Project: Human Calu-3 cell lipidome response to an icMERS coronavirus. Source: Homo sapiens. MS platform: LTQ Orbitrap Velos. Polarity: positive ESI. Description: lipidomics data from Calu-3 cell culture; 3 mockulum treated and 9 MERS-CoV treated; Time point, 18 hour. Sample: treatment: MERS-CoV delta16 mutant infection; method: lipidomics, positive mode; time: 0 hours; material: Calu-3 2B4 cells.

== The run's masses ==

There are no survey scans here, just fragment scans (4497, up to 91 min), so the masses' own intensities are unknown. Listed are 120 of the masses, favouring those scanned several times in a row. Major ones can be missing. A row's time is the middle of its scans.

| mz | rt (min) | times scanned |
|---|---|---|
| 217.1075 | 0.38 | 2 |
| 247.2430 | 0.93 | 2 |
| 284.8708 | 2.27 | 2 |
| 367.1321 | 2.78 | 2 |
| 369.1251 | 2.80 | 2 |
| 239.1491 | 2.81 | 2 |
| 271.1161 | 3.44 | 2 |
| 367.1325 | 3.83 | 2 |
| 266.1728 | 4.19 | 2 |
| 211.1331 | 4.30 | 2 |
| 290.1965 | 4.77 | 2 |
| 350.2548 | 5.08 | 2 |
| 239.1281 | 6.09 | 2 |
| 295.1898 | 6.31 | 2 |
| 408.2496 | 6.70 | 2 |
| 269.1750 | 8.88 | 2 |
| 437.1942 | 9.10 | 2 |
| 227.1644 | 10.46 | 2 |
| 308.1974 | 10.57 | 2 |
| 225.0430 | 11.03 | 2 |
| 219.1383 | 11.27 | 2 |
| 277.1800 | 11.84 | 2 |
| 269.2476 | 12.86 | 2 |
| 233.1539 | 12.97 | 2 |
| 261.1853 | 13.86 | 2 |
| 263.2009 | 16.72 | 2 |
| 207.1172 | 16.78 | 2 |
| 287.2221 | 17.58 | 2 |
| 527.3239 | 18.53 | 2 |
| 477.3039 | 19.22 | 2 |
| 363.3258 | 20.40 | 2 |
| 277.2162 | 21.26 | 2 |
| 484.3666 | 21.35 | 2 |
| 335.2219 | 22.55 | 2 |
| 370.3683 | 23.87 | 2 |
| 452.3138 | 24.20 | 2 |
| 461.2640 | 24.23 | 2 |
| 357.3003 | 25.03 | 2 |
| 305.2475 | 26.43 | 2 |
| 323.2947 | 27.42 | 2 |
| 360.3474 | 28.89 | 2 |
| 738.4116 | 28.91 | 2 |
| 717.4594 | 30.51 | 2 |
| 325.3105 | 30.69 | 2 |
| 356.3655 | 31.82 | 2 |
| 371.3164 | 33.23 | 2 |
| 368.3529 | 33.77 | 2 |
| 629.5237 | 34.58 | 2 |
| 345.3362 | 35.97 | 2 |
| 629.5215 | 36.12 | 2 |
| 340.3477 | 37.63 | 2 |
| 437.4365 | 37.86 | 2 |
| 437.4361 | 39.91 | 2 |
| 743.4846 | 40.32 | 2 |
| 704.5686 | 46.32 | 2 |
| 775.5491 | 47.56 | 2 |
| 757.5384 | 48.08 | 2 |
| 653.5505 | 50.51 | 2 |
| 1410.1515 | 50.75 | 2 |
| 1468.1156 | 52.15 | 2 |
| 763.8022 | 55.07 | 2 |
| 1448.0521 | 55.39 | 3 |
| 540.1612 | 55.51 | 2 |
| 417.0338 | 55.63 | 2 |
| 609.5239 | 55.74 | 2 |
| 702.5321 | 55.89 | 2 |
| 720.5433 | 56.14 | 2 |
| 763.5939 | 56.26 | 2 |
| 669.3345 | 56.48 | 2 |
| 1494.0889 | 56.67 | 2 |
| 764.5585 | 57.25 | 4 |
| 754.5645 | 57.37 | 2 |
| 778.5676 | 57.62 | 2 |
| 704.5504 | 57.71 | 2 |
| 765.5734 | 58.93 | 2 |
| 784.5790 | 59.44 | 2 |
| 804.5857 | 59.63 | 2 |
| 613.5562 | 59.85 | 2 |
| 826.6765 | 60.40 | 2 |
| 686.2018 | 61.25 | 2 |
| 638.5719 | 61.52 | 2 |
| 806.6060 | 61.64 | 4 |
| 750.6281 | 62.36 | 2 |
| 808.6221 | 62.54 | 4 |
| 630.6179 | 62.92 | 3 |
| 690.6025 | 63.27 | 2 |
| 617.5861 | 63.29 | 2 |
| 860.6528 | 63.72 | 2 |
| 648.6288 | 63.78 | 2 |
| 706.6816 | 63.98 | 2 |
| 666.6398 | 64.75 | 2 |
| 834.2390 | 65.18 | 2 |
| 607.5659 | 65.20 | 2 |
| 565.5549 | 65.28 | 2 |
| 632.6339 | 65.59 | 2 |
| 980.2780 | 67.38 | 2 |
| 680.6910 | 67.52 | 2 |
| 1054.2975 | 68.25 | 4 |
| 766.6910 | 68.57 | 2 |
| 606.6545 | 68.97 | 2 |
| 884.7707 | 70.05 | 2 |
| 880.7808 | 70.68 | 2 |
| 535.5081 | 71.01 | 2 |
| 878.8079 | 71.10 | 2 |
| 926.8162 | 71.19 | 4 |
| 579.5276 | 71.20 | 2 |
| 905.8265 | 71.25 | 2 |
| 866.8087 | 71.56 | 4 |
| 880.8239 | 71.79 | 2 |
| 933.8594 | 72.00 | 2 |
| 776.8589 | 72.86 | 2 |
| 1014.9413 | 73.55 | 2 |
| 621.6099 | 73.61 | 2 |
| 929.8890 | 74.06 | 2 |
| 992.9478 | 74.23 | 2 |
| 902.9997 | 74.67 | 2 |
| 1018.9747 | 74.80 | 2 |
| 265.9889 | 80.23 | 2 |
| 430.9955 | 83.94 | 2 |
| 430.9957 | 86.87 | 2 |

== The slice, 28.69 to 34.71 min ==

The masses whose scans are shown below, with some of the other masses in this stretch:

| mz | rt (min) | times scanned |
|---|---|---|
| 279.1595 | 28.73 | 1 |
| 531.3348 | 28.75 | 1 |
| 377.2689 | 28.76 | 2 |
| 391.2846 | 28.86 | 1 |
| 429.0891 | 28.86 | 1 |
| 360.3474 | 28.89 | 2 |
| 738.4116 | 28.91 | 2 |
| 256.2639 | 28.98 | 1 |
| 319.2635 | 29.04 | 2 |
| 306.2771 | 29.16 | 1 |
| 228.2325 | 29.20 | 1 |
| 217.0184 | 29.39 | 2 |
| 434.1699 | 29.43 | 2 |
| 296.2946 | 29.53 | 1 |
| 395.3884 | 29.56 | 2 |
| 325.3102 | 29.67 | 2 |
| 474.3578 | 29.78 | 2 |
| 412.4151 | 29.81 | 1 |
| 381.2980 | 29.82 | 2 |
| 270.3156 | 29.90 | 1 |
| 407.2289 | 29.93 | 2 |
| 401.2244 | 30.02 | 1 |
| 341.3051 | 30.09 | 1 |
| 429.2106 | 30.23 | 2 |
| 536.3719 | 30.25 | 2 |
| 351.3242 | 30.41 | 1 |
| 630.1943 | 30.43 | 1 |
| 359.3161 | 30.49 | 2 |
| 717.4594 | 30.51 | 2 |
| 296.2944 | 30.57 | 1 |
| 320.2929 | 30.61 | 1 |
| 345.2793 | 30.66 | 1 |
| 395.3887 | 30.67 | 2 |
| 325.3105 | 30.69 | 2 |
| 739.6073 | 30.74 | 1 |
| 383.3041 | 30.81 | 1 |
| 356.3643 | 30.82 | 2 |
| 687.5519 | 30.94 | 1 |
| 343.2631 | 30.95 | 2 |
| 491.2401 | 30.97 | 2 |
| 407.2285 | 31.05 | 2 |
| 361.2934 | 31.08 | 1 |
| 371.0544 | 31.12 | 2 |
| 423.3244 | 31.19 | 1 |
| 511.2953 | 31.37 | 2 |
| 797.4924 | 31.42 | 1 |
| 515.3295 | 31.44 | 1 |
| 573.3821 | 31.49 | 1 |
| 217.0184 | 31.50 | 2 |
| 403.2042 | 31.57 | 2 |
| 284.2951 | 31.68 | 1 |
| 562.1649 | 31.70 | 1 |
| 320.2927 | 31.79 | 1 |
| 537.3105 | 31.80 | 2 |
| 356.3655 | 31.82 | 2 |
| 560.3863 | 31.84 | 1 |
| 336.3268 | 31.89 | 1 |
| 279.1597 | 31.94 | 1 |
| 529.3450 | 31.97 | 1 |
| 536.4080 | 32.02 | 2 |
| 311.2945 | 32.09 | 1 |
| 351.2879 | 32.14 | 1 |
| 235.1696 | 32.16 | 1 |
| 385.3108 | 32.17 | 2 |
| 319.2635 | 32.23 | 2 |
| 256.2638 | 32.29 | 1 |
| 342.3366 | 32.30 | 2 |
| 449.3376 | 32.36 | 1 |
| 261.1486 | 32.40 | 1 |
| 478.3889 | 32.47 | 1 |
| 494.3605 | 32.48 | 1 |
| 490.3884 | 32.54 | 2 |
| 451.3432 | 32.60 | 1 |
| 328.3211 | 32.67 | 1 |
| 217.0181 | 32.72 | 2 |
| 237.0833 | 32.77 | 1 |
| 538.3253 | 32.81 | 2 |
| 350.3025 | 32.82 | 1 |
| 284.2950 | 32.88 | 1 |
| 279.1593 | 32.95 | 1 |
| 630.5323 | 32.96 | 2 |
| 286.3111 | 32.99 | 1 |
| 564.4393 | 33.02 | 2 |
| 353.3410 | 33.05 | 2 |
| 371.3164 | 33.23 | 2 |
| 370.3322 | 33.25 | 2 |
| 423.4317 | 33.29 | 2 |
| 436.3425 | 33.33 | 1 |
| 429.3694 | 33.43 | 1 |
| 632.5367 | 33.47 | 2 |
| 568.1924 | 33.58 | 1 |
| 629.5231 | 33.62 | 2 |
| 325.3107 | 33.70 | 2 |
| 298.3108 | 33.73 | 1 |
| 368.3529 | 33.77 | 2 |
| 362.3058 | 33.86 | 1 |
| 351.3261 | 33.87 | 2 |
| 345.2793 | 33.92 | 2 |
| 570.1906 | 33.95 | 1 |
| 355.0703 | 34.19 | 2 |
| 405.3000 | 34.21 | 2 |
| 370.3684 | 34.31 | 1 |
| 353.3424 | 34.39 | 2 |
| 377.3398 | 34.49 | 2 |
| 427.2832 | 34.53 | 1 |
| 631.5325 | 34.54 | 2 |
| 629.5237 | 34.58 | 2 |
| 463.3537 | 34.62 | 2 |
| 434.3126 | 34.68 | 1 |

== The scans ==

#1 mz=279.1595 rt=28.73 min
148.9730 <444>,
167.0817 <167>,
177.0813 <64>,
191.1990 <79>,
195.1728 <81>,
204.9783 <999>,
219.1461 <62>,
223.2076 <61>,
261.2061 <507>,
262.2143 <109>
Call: Composition C16H23O4+; not identified further. This scan alone may not settle the call. Some main peaks are unassigned, so the spectrum may be mixed.

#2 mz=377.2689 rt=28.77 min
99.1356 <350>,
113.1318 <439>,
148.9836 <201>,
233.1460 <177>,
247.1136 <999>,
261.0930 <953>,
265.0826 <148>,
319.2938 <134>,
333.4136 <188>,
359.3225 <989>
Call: Tentative composition C23H37O4+. This scan alone may not settle the call. Some main peaks are unassigned, so the spectrum may be mixed.

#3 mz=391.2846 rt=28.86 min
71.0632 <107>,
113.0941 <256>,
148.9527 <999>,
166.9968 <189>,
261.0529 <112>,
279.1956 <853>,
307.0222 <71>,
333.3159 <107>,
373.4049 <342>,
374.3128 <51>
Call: Tentative composition C24H39O4+. Some main peaks are unassigned, so the spectrum may be mixed.

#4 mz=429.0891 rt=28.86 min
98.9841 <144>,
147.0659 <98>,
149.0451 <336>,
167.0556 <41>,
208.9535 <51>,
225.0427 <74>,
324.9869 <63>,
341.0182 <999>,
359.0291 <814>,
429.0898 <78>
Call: Reads as siloxane background ion.

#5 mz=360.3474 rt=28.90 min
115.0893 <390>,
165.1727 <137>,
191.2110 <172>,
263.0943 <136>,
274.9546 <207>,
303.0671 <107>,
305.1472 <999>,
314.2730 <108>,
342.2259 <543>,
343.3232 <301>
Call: Tentative composition C21H46NO3+.

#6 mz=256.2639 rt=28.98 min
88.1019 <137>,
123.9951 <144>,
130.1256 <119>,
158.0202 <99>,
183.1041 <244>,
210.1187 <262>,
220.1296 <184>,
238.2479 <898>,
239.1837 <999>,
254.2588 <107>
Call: Tentative composition C16H34NO+. This scan alone may not settle the call.

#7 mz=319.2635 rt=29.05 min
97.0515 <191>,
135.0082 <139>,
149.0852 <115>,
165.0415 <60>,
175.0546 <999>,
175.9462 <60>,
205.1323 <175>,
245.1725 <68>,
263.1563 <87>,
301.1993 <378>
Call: Tentative composition C21H35O2+.

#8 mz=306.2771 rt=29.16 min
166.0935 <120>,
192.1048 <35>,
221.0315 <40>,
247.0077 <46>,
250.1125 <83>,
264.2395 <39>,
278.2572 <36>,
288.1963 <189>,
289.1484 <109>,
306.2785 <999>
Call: Tentative composition C18H37NNaO+. Another ion of the same compound would help confirm this.

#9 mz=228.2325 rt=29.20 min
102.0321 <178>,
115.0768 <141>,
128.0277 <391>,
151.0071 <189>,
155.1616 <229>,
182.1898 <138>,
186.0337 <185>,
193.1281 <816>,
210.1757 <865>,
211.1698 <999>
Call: Tentative composition C14H30NO+. This scan alone may not settle the call. Some main peaks are unassigned, so the spectrum may be mixed.

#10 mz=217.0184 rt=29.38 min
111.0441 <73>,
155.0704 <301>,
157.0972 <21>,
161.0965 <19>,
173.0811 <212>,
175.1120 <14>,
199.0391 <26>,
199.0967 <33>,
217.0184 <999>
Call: Fragments with one fitting formula: 111.0441 C6H7O2+. Formula: undetermined. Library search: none.

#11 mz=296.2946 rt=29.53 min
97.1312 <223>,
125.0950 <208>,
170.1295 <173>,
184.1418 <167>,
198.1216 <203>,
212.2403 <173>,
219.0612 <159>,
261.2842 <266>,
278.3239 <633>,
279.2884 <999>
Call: Composition C19H38NO+; not identified further. This scan alone may not settle the call. Some main peaks are unassigned, so the spectrum may be mixed.

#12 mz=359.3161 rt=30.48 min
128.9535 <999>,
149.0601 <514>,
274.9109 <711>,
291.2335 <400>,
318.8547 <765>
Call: Tentative composition C21H43O4+. This scan alone may not settle the call.

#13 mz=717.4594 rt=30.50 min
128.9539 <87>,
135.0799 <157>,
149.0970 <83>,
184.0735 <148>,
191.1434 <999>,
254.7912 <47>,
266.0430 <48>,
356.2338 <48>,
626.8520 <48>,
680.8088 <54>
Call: [M+NH4]+ of C42H57N3O6, probably Antioxidant TH-1790, Cc1cc(C(C)(C)C)c(O)c(C)c1Cn1c(=O)n(Cc2c(C)cc(C(C)(C)C)c(O)c2C)c(=O)n(Cc2c(C)cc(C(C)(C)C)c(O)c2C)c1=O. This scan alone may not settle the call.
Candidates for C42H57N3O6 [M+NH4]+, with the chance of each: Antioxidant TH-1790, Cc1cc(C(C)(C)C)c(O)c(C)c1Cn1c(=O)n(Cc2c(C)cc(C(C)(C)C)c(O)c2C)c(=O)n(Cc2c(C)cc(C(C)(C)C)c(O)c2C)c1=O: 76%; none of these: 24%
Assigned peaks: 356.2338 C21H30N3O2+; 191.1434 C13H19O+ (*Cc1c(C)cc(C(C)(C)C)c(O)c1C); 149.0970 C10H13O+; 135.0799 C9H11O+

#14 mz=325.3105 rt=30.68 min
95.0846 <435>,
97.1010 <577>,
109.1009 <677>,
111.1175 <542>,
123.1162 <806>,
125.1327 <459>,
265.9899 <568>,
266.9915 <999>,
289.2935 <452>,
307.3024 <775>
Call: Tentative composition C21H41O2+. This scan alone may not settle the call.

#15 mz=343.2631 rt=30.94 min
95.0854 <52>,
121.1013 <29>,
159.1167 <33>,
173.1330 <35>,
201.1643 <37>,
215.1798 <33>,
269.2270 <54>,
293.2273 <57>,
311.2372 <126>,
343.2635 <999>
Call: A weak lead: FA 22:6 methyl ester, C23H34O2, [M+H]+.
Assigned peaks: 343.2635 C23H35O2+ (precursor); 311.2372 C22H31O+ loss of CH4O; 293.2273 C22H29+; 269.2270 C20H29+ loss of C3H6O2; 215.1798 C16H23+; 201.1643 C15H21+; 173.1330 C13H17+; 159.1167 C12H15+; 121.1013 C9H13+; 95.0854 C7H11+

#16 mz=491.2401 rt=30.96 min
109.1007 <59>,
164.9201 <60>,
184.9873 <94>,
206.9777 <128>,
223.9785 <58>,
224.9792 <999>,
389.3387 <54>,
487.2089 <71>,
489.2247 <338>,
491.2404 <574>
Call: Tentative composition C25H35N2O8+. This scan alone may not settle the call.

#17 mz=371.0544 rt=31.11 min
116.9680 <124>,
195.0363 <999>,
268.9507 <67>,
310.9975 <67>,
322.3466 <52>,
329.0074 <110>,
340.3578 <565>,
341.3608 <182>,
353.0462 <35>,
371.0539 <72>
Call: Reads as metal adduct ion. This scan alone may not settle the call.

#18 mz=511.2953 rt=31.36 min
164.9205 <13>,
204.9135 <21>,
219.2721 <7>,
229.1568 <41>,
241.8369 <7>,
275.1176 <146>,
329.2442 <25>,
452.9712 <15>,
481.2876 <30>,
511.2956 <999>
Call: C29H45NaO4P+; most likely C29H45O4P as [M+Na]+. No structure assigned. Another ion of the same compound would help confirm this.
Assigned peaks: 511.2956 C29H45NaO4P+ (precursor); 229.1568 C14H22NaO+

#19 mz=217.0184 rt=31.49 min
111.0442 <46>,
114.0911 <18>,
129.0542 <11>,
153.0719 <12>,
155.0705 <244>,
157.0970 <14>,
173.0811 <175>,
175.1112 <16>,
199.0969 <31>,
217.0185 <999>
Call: Fragments with one fitting formula: 111.0442 C6H7O2+. Formula: undetermined. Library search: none.

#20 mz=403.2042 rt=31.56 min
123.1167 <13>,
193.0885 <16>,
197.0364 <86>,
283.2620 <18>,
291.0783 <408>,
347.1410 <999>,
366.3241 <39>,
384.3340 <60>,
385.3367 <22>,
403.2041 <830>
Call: Tentative composition C23H32O4P+.
Candidates for C23H31O4P [M+H]+, with the chance of each: Cc1cc2c(c(C(C)(C)C)c1)OP(=O)(O)Oc1c(cc(C)cc1C(C)(C)C)C2: 26%; none of these: 74%
Assigned peaks: 403.2041 C23H32O4P+ (precursor); 347.1410 C19H24O4P+ loss of C4H8; 291.0783 C15H16O4P+; 197.0364 C9H10O3P+

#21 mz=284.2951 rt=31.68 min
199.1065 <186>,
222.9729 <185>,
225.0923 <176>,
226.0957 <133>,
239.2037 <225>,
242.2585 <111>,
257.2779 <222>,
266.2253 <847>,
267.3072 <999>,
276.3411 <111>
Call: Tentative composition C18H38NO+.

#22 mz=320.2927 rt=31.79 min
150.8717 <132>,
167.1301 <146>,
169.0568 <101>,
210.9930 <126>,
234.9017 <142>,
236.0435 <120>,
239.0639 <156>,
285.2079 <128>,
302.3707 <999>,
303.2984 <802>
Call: Tentative composition C19H39NNaO+. Another ion of the same compound would help confirm this.

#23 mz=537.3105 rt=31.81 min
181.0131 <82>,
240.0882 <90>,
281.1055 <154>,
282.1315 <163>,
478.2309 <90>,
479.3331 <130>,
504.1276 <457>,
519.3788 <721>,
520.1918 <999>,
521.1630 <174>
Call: Tentative composition C31H47NaO4P+. Another ion of the same compound would help confirm this.

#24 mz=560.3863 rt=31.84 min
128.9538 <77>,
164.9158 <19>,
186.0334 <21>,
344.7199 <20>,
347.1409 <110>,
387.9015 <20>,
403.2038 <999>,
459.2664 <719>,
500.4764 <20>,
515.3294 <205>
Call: Mass differences fit C2H7N to 515.3294. Tentative formulas, best first: C33H55NO4P+, score 0.87. The first would be C33H54NO4P as [M+H]+. Under C33H55NO4P+: peaks explained: 515.3294 C31H48O4P+, 459.2664 C27H40O4P+, 403.2038 C23H32O4P+, 347.1409 C19H24O4P+. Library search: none.

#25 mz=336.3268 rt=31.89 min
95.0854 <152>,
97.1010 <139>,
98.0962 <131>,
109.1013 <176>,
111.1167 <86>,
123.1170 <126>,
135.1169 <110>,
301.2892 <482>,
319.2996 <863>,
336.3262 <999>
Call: A weak lead: FA 22:2 amide, C22H41NO, [M+H]+.
Assigned peaks: 336.3262 C22H42NO+ (precursor); 319.2996 C22H39O+ loss of NH3; 301.2892 C22H37+ loss of H2O + NH3; 135.1169 C10H15+; 123.1170 C9H15+; 111.1167 C8H15+; 109.1013 C8H13+; 98.0962 C6H12N+; 97.1010 C7H13+; 95.0854 C7H11+

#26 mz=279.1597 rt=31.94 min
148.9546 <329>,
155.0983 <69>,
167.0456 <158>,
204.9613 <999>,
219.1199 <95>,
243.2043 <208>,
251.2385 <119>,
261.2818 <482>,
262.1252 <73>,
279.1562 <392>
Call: Composition C16H23O4+; not identified further. This scan alone may not settle the call. Some main peaks are unassigned, so the spectrum may be mixed.

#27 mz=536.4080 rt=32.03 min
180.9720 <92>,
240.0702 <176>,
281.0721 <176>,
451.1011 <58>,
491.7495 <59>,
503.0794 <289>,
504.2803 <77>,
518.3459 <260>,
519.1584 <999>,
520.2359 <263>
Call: Composition C28H59NO6P+; not identified further. This scan alone may not settle the call.

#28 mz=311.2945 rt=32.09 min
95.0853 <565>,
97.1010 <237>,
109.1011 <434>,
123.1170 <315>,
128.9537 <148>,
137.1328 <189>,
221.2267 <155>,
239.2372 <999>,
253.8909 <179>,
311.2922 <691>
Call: Tentative formulas, best first: C20H39O2+, score 0.82. The first would be C20H38O2 as [M+H]+. Under C20H39O2+: peaks explained: 239.2372 C16H31O+, 221.2267 C16H29+, 137.1328 C10H17+, 123.1170 C9H15+, 109.1011 C8H13+, 97.1010 C7H13+, 95.0853 C7H11+. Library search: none.

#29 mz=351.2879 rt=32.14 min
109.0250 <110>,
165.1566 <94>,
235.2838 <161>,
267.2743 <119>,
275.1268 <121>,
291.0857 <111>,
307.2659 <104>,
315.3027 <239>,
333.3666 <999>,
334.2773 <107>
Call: Tentative composition C20H40NaO3+. Another ion of the same compound would help confirm this. Some main peaks are unassigned, so the spectrum may be mixed.

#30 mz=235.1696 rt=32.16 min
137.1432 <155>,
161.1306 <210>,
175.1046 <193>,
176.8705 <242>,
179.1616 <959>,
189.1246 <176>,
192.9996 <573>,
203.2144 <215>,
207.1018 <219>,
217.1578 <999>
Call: Tentative composition C15H23O2+. Some main peaks are unassigned, so the spectrum may be mixed.

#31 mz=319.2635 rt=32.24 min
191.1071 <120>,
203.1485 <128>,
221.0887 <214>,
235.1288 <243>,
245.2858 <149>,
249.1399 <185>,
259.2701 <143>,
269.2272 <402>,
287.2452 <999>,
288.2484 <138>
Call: Tentative composition C21H35O2+. Some main peaks are unassigned, so the spectrum may be mixed.

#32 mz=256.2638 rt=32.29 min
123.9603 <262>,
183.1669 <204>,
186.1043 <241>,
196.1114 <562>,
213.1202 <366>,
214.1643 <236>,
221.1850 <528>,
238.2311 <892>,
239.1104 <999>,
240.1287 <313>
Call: Tentative composition C16H34NO+. This scan alone may not settle the call.

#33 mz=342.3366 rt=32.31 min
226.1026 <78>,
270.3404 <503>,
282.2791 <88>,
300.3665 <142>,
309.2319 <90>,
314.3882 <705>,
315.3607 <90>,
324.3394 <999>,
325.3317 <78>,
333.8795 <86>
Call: Tentative composition C21H44NO2+. Some main peaks are unassigned, so the spectrum may be mixed.

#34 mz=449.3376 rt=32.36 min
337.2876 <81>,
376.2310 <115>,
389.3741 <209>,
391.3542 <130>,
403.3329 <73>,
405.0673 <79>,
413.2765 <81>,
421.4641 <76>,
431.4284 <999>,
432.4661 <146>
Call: Tentative composition C26H45N2O4+. This scan alone may not settle the call. Some main peaks are unassigned, so the spectrum may be mixed.

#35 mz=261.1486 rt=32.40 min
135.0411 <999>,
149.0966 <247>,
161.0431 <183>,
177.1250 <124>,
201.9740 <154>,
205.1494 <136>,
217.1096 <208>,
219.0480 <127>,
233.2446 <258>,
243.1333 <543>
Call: Tentative composition C16H21O3+. This scan alone may not settle the call. Some main peaks are unassigned, so the spectrum may be mixed.

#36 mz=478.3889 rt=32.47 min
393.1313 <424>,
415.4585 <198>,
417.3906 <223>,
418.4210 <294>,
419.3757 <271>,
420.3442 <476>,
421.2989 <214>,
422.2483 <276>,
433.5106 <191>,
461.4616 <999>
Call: Tentative composition C29H52NO4+. Some main peaks are unassigned, so the spectrum may be mixed.

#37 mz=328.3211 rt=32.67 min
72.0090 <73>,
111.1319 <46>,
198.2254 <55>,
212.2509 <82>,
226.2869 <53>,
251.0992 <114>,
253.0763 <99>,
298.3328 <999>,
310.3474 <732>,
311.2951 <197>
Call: Tentative composition C20H42NO2+.

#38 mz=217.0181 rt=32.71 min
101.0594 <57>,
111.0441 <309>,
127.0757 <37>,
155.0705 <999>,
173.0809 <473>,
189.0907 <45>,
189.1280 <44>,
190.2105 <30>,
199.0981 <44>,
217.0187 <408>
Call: Fragments with one fitting formula: 111.0441 C6H7O2+. Formula: undetermined. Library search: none.

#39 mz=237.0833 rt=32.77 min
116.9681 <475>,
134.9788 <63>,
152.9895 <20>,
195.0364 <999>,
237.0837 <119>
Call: Reads as inorganic or metal-containing ion.

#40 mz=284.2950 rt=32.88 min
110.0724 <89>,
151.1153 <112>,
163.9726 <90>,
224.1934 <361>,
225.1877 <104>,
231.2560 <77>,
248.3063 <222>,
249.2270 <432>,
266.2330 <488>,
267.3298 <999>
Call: Tentative composition C18H38NO+.

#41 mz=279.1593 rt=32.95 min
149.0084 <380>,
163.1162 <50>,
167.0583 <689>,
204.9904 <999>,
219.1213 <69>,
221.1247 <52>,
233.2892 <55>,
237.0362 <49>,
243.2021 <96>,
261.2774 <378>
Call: Composition C16H23O4+; not identified further. This scan alone may not settle the call. Some main peaks are unassigned, so the spectrum may be mixed.

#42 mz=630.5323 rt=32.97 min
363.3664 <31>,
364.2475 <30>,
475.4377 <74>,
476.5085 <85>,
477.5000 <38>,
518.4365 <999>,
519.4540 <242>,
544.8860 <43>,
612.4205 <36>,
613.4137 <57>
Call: Reads as inorganic or metal-containing ion. This scan alone may not settle the call.

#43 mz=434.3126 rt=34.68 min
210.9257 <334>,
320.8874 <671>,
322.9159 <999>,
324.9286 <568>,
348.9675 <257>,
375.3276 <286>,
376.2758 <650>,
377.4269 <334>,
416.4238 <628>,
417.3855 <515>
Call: Formula: undetermined. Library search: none.

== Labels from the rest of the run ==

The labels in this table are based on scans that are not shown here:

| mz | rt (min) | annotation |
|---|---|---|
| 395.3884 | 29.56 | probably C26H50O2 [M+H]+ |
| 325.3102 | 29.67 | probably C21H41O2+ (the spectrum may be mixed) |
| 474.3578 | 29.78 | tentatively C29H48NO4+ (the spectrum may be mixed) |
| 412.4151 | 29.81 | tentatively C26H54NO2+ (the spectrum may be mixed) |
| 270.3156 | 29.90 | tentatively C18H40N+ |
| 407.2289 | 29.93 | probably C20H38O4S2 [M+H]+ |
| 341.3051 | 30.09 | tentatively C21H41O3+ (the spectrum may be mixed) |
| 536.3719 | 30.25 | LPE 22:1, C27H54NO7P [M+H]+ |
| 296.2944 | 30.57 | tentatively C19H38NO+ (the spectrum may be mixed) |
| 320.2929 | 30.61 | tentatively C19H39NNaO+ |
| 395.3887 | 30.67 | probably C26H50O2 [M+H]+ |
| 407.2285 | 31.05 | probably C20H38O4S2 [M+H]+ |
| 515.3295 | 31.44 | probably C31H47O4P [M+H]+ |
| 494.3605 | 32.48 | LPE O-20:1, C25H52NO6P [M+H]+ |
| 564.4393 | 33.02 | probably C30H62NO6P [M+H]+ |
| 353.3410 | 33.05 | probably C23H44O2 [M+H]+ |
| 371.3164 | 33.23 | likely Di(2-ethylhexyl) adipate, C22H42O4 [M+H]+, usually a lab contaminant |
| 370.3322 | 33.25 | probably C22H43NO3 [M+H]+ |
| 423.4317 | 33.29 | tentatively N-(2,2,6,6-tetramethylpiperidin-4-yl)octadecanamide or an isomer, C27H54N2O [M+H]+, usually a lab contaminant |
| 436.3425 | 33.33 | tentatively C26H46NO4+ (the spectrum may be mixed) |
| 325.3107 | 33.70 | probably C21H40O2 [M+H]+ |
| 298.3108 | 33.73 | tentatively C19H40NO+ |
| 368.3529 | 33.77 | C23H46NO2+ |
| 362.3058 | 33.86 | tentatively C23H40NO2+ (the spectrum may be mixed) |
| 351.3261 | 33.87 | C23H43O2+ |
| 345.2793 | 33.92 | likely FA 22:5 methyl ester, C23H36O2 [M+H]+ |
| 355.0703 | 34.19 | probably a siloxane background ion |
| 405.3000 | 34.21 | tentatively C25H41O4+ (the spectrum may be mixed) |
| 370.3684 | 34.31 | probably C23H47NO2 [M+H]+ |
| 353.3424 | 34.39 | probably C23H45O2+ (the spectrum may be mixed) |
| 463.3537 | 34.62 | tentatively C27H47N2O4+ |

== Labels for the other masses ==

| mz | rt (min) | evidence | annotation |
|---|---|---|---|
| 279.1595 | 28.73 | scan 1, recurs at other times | probably C16H23O4+ (the spectrum may be mixed) (perhaps background, or a peak's tail) |
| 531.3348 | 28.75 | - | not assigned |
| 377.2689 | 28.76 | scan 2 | tentatively C23H37O4+ (the spectrum may be mixed) |
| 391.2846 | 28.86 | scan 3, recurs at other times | tentatively C24H39O4+ (the spectrum may be mixed) (perhaps background, or a peak's tail) |
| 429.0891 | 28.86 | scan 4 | probably a siloxane background ion |
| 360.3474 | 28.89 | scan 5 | tentatively C21H46NO3+ |
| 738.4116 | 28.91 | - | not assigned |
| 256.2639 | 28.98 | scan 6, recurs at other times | tentatively C16H34NO+ (perhaps background, or a peak's tail) |
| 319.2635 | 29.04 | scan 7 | tentatively C21H35O2+ |
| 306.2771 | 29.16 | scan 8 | tentatively C18H37NNaO+ |
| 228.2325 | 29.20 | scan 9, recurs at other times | tentatively C14H30NO+ (the spectrum may be mixed) (perhaps background, or a peak's tail) |
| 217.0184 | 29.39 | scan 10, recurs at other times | not assigned (perhaps background, or a peak's tail) |
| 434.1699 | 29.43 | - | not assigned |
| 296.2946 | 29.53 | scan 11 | probably C19H38NO+ (the spectrum may be mixed) |
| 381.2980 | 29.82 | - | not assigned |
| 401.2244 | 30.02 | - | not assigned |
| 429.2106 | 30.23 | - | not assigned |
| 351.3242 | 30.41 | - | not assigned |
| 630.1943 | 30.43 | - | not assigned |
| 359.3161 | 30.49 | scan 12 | tentatively C21H43O4+ |
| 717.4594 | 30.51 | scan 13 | likely Antioxidant TH-1790, C42H57N3O6 [M+NH4]+, usually a lab contaminant |
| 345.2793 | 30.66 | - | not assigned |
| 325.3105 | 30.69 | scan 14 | tentatively C21H41O2+ |
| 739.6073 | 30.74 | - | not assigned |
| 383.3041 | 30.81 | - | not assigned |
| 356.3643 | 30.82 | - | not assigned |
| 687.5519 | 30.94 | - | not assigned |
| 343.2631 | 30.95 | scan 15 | tentatively FA 22:6 methyl ester, C23H34O2 [M+H]+ |
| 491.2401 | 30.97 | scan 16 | tentatively C25H35N2O8+ |
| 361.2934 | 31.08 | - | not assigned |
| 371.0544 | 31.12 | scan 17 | probably a metal adduct ion |
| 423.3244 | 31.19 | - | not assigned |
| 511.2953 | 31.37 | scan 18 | probably C29H45O4P [M+Na]+ |
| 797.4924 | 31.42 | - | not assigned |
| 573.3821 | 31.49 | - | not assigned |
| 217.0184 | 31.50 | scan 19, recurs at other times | not assigned (perhaps background, or a peak's tail) |
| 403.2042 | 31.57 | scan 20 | tentatively C23H32O4P+ |
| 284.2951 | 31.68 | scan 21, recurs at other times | tentatively C18H38NO+ (perhaps background, or a peak's tail) |
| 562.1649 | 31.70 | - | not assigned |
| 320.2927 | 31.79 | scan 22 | tentatively C19H39NNaO+ |
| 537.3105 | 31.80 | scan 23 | tentatively C31H47NaO4P+ |
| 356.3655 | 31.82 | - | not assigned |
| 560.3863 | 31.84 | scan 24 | not assigned |
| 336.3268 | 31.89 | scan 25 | tentatively FA 22:2 amide, C22H41NO [M+H]+, usually a lab contaminant |
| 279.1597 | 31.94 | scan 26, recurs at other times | probably C16H23O4+ (the spectrum may be mixed) (perhaps background, or a peak's tail) |
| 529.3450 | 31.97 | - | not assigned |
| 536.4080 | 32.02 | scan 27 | probably C28H59NO6P+ |
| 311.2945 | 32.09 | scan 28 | not assigned |
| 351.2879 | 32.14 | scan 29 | tentatively C20H40NaO3+ (the spectrum may be mixed) |
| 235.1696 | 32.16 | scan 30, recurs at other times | tentatively C15H23O2+ (the spectrum may be mixed) (perhaps background, or a peak's tail) |
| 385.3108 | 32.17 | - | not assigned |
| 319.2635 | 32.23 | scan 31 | tentatively C21H35O2+ (the spectrum may be mixed) |
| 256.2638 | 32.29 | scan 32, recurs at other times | tentatively C16H34NO+ (perhaps background, or a peak's tail) |
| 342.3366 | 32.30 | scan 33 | tentatively C21H44NO2+ (the spectrum may be mixed) |
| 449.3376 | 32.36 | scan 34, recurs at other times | tentatively C26H45N2O4+ (the spectrum may be mixed) (perhaps background, or a peak's tail) |
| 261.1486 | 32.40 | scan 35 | tentatively C16H21O3+ (the spectrum may be mixed) |
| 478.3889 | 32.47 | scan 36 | tentatively C29H52NO4+ (the spectrum may be mixed) |
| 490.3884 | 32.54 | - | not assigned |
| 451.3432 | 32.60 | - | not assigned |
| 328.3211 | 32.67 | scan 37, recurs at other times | tentatively C20H42NO2+ (perhaps background, or a peak's tail) |
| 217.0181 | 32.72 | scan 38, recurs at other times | not assigned (perhaps background, or a peak's tail) |
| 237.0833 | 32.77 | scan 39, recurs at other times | probably an inorganic or metal-containing ion (perhaps background, or a peak's tail) |
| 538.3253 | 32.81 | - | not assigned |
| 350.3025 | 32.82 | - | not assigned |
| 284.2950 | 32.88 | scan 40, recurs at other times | tentatively C18H38NO+ (perhaps background, or a peak's tail) |
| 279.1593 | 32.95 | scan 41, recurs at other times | probably C16H23O4+ (the spectrum may be mixed) (perhaps background, or a peak's tail) |
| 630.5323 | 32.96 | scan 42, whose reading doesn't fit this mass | not assigned |
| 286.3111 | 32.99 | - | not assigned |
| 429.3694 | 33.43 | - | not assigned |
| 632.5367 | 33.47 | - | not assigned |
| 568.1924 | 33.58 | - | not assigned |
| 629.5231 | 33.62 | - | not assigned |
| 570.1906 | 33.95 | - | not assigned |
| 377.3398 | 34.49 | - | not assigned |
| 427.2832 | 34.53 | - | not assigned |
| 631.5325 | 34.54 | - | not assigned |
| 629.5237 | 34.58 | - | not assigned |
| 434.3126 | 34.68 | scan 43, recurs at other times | not assigned (perhaps background, or a peak's tail) |